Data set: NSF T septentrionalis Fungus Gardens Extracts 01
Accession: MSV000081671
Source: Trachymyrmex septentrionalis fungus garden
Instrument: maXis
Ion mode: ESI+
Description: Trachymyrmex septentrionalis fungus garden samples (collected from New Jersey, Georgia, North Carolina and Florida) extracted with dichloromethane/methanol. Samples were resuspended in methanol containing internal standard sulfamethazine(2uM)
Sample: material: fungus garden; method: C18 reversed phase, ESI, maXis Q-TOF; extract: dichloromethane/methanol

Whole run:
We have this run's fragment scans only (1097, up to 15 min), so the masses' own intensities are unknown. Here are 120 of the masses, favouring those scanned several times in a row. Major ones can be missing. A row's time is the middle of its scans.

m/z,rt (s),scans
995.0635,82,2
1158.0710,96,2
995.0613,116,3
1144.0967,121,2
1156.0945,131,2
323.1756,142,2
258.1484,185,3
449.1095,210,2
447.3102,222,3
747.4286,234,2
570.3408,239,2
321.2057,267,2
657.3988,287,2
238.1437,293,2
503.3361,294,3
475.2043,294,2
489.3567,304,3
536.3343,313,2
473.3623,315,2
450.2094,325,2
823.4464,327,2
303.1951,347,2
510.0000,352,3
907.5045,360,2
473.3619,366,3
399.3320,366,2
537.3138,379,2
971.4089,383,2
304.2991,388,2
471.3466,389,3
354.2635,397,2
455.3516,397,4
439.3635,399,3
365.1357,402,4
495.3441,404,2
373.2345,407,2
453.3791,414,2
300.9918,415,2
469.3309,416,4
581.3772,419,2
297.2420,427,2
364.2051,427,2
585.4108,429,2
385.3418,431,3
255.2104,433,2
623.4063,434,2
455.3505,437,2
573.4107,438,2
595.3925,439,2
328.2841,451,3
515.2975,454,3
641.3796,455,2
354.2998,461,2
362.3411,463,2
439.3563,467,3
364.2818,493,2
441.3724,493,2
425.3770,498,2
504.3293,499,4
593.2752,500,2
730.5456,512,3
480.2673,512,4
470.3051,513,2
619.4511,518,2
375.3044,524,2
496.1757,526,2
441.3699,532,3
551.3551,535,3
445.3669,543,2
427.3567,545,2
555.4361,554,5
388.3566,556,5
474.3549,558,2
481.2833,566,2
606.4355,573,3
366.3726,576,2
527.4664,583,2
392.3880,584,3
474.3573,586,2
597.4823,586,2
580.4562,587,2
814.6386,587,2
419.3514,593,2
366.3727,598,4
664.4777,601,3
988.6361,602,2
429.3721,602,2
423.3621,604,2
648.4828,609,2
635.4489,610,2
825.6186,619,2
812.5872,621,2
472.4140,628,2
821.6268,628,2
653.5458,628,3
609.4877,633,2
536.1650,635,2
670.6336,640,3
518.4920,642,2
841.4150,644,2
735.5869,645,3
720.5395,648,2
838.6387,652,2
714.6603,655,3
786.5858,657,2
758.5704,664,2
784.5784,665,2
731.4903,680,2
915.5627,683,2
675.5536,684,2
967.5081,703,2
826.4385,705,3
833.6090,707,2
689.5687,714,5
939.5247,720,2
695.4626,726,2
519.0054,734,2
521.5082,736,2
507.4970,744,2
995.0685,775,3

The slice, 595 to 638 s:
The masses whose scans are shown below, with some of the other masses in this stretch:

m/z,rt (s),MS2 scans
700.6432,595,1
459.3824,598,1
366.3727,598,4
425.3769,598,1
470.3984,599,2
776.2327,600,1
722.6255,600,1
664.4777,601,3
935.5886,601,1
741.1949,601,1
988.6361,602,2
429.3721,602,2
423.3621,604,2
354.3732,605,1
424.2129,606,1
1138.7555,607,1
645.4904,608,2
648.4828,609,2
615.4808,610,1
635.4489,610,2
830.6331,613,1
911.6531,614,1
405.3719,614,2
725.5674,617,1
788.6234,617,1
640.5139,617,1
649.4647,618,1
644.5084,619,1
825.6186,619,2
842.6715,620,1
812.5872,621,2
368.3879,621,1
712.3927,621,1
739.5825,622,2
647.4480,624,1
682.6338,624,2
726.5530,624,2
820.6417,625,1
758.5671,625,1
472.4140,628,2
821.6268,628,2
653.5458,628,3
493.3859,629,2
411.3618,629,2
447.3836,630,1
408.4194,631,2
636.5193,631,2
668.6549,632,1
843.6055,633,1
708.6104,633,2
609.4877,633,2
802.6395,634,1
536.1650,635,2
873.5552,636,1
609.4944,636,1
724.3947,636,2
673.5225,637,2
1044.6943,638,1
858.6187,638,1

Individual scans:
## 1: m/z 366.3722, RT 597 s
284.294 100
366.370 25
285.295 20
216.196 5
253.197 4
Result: Likely N-cyclohexyloctadecanamide, CCCCCCCCCCCCCCCCCC(=O)NC1CCCCC1 or a close isomer (C24H47NO, [M+H]+). A better scan would help confirm this.
Assigned peaks: 366.370 = C24H48NO+ (precursor) | 284.294 = C18H38NO+ loss of C6H10

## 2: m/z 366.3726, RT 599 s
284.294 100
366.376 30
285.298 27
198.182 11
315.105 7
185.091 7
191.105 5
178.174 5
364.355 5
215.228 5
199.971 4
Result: Likely N-cyclohexyloctadecanamide, CCCCCCCCCCCCCCCCCC(=O)NC1CCCCC1 or a close isomer (C24H47NO, [M+H]+). A better scan would help confirm this.
Assigned peaks: 366.376 = C24H48NO+ (precursor) | 284.294 = C18H38NO+ loss of C6H10

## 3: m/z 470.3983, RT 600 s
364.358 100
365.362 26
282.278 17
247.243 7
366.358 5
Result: The ion is C31H52NO2+. Another ion of the same compound would help confirm this.
Assigned peaks: 364.358 = C24H46NO+ | 282.278 = C18H36NO+ | 247.243 = C18H31+

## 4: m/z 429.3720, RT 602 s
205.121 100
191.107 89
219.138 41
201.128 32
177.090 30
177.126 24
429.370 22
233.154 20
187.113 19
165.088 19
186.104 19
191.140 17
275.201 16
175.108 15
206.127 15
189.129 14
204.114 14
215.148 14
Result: The ion is C29H49O2+.
Assigned peaks: 429.370 = C29H49O2+ (precursor) | 275.201 = C18H27O2+ | 233.154 = C15H21O2+ | 219.138 = C14H19O2+ | 205.121 = C13H17O2+ | 204.114 = C13H16O2+• | 201.128 = C14H17O+ | 191.107 = C12H15O2+ | 186.104 = C13H14O+• | 177.126 = C12H17O+

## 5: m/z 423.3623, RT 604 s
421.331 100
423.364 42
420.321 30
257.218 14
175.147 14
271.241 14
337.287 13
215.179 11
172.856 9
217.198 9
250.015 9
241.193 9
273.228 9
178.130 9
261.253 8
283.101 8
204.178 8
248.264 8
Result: Ion formula probably C30H47O+. A better scan would help confirm this. Some main peaks are unassigned, so the spectrum may be mixed.

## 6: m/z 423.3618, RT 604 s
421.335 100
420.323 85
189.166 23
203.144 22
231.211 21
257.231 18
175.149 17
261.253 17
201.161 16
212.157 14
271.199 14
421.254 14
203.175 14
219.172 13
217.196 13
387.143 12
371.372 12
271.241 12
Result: Ion formula probably C30H47O+. A better scan would help confirm this. Some main peaks are unassigned, so the spectrum may be mixed.

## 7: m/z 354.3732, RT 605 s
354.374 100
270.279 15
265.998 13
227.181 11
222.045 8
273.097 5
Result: Ion formula probably C23H48NO+.

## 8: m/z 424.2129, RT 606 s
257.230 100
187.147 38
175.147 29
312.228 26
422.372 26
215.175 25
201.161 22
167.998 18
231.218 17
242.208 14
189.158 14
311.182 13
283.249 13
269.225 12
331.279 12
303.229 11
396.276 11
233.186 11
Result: Ion formula probably C25H30NO5+. A better scan would help confirm this. Some main peaks are unassigned, so the spectrum may be mixed.

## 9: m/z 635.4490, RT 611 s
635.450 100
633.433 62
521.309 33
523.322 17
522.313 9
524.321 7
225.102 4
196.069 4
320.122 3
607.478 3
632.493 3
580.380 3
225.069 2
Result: Ion formula probably C35H64NaO8+. Another ion of the same compound would help confirm this.

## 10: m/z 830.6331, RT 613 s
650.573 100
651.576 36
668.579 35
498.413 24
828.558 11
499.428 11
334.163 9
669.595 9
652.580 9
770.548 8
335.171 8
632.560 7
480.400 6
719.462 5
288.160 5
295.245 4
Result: A weak lead: HexCer 40:2;O5, C46H87NO11, [M+H]+.
Assigned peaks: 668.579 = C40H78NO6+ | 650.573 = C40H76NO5+ | 632.560 = C40H74NO4+ | 498.413 = C29H56NO5+ | 335.171 = C15H27O8+ | 334.163 = C18H24NO5+ | 288.160 = C17H22NO3+

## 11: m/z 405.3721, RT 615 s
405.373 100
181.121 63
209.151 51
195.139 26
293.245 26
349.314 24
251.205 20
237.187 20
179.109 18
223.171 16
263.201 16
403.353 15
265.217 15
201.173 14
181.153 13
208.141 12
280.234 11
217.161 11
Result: Ion formula probably C27H49O2+. A better scan would help confirm this.

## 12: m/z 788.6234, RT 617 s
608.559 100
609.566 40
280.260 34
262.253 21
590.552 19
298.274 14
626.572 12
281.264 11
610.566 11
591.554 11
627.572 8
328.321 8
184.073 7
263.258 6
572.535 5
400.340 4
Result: A weak lead: HexCer 38:1;O4, C44H85NO10, [M+H]+.
Assigned peaks: 627.572 = C42H75O3+ | 626.572 = C38H76NO5+ | 608.559 = C38H74NO4+ | 590.552 = C38H72NO3+ | 328.321 = C20H42NO2+ | 298.274 = C18H36NO2+ | 262.253 = C18H32N+

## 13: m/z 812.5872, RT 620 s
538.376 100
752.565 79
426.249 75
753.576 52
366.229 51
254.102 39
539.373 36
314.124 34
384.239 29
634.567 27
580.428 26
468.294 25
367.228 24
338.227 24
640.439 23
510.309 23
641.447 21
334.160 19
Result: Ion formula probably C45H82NO11+.
Assigned peaks: 753.576 = C43H79NO9+• | 752.565 = C43H78NO9+ loss of C2H4O2 | 641.447 = C35H63NO9+• | 640.439 = C35H62NO9+ | 634.567 = C44H74O2+• | 538.376 = C30H52NO7+ | 468.294 = C25H42NO7+ | 426.249 = C22H36NO7+ | 384.239 = C20H34NO6+ | 367.228 = C24H31O3+ | 334.160 = C25H20N+ | 314.124 = C14H20NO7+ | 254.102 = C12H16NO5+

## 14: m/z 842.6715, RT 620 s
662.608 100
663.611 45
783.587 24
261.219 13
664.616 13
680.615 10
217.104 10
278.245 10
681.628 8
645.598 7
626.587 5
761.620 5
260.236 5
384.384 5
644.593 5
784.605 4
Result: Likely formula C48H91NO10 ([M+H]+, ion C48H92NO10+). Class: Sphingolipids.
Assigned peaks: 680.615 = C42H82NO5+ | 662.608 = C42H80NO4+ | 645.598 = C46H77O+ | 384.384 = C24H50NO2+ | 260.236 = C18H30N+

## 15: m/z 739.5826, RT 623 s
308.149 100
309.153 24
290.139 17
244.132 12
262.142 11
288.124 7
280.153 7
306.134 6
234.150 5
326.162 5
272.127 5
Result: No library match. Tentative formulas, best first: C42H79N2O8+ 0.42.

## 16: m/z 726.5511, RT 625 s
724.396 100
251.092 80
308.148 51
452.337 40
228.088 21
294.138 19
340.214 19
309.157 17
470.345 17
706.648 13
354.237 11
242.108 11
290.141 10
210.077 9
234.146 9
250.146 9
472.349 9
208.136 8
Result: Ion formula probably C41H76NO9+. A better scan would help confirm this.
Assigned peaks: 470.345 = C26H48NO6+ | 452.337 = C26H46NO5+ | 309.157 = C16H23NO5+• | 308.148 = C16H22NO5+ | 251.092 = C13H15O5+ | 242.108 = C19H14+•

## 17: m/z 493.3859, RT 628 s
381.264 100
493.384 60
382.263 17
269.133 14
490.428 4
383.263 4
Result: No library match. Tentative formulas, best first: C30H53O5+ 0.17.

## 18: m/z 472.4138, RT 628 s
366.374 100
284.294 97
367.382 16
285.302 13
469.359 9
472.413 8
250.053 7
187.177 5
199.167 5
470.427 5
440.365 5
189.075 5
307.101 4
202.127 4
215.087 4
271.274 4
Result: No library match. Tentative formulas, best first: C31H54NO2+ 0.72. If right, neutral C31H53NO2, [M+H]+. If C31H54NO2+: fragments: 366.374 C24H48NO+, 284.294 C18H38NO+.

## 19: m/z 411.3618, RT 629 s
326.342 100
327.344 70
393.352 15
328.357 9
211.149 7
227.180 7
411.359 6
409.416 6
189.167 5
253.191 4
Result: The ion is C29H47O+. A better scan would help confirm this. Some main peaks are unassigned, so the spectrum may be mixed.

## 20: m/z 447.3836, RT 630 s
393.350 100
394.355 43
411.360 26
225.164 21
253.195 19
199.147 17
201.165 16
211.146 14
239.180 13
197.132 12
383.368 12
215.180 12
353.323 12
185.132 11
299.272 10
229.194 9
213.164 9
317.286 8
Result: Likely formula C29H50O3 ([M+H]+, ion C29H51O3+). Class: Steroids and steroid derivatives.
Assigned peaks: 411.360 = C29H47O+ loss of 2 H2O | 393.350 = C29H45+ loss of 3 H2O | 383.368 = C28H47+ loss of CH2O2 + H2O | 299.272 = C22H35+ | 239.180 = C18H23+ | 229.194 = C17H25+ | 225.164 = C17H21+ | 215.180 = C16H23+ | 213.164 = C16H21+ | 199.147 = C15H19+ | 197.132 = C15H17+ | 185.132 = C14H17+

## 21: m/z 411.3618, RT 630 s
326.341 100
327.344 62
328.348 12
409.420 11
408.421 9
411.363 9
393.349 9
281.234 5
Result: The ion is C29H47O+. A better scan would help confirm this. Some main peaks are unassigned, so the spectrum may be mixed.

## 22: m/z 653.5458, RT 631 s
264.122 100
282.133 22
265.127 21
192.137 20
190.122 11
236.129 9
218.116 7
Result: Ion formula probably C38H73N2O6+. Another ion of the same compound would help confirm this.
Assigned peaks: 282.133 = C14H20NO5+ | 264.122 = C14H18NO4+ | 192.137 = C12H18NO+ | 190.122 = C12H16NO+

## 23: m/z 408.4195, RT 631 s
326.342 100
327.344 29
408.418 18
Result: Likely formula C27H53NO ([M+H]+, ion C27H54NO+). Class: Fatty Acyls.
Assigned peaks: 408.418 = C27H54NO+ (precursor) | 326.342 = C21H44NO+ loss of C6H10

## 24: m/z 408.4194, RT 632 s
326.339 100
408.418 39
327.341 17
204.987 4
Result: Ion formula probably C27H54NO+. A better scan would help confirm this.

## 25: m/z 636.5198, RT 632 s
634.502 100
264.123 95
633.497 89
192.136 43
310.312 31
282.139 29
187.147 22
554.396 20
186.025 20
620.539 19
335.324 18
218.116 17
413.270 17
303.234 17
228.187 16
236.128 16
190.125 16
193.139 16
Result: Ion formula probably C38H70NO6+.

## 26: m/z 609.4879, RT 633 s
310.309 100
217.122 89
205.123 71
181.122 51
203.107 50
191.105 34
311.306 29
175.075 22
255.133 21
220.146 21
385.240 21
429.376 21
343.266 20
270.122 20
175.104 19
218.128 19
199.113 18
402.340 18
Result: Ion formula probably C40H65O4+. A better scan would help confirm this. Some main peaks are unassigned, so the spectrum may be mixed.

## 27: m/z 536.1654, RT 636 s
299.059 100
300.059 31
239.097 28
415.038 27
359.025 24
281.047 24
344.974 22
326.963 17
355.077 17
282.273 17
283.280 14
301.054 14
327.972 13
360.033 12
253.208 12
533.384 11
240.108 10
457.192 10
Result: Reads as siloxane background ion. A better scan would help confirm this.

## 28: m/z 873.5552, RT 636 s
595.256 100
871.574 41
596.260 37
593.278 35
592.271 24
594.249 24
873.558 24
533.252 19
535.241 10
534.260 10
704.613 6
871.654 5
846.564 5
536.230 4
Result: Ion formula probably C54H73N4O6+. A better scan would help confirm this.
Assigned peaks: 873.558 = C54H73N4O6+ (precursor) | 595.256 = C34H35N4O6+ | 594.249 = C34H34N4O6+• | 593.278 = C37H39NO6+• | 592.271 = C37H38NO6+ | 534.260 = C30H36N3O6+
Possible structures for C54H72N4O6 [M+H]+ (probability): CCC1=C(C)c2cc3[nH]c(cc4nc(c5c6[nH]c(cc1n2)c(C)c6C(=O)C5C(=O)OC)C(CCC(=O)OCC=C(C)CCCC(C)CCCC(C)CCCC(C)C)C4C)c(C)c3C=O (0.12) | something else (0.88)

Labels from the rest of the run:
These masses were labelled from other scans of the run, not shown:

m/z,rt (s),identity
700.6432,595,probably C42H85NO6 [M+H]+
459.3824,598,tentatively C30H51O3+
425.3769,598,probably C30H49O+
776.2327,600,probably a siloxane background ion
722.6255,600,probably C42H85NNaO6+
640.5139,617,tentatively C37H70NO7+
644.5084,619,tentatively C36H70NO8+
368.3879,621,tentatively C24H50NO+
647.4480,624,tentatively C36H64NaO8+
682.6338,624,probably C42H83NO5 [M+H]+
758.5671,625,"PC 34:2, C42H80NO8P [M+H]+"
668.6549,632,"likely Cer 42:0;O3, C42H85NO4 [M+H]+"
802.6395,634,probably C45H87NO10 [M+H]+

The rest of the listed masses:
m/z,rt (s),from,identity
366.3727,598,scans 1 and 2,"likely N-cyclohexyloctadecanamide or an isomer, C24H47NO [M+H]+, usually a lab contaminant"
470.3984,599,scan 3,probably C31H52NO2+
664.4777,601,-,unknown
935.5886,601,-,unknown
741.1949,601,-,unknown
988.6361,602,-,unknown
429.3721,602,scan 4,C29H49O2+
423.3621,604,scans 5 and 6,tentatively C30H47O+ (the spectrum may be mixed)
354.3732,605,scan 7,tentatively C23H48NO+
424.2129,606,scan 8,tentatively C25H30NO5+ (the spectrum may be mixed)
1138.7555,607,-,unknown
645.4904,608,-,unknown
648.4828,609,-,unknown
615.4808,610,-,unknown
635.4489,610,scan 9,tentatively C35H64NaO8+
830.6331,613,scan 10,"tentatively HexCer 40:2;O5, C46H87NO11 [M+H]+"
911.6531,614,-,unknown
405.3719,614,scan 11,tentatively C27H49O2+
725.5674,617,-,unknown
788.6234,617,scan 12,"tentatively HexCer 38:1;O4, C44H85NO10 [M+H]+"
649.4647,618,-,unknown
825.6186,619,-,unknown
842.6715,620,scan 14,probably C48H91NO10 [M+H]+
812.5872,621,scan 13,tentatively C45H82NO11+
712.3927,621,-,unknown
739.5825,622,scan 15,unknown
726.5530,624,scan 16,tentatively C41H76NO9+
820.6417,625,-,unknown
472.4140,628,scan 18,unknown
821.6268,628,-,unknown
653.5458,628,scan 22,tentatively C38H73N2O6+
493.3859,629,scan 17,unknown
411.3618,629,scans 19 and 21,probably C29H47O+ (the spectrum may be mixed)
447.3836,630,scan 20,probably C29H50O3 [M+H]+
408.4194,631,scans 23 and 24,probably C27H53NO [M+H]+
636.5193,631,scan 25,tentatively C38H70NO6+
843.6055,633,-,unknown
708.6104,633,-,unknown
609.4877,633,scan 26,tentatively C40H65O4+ (the spectrum may be mixed)
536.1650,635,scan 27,probably a siloxane background ion
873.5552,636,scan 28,tentatively C54H73N4O6+
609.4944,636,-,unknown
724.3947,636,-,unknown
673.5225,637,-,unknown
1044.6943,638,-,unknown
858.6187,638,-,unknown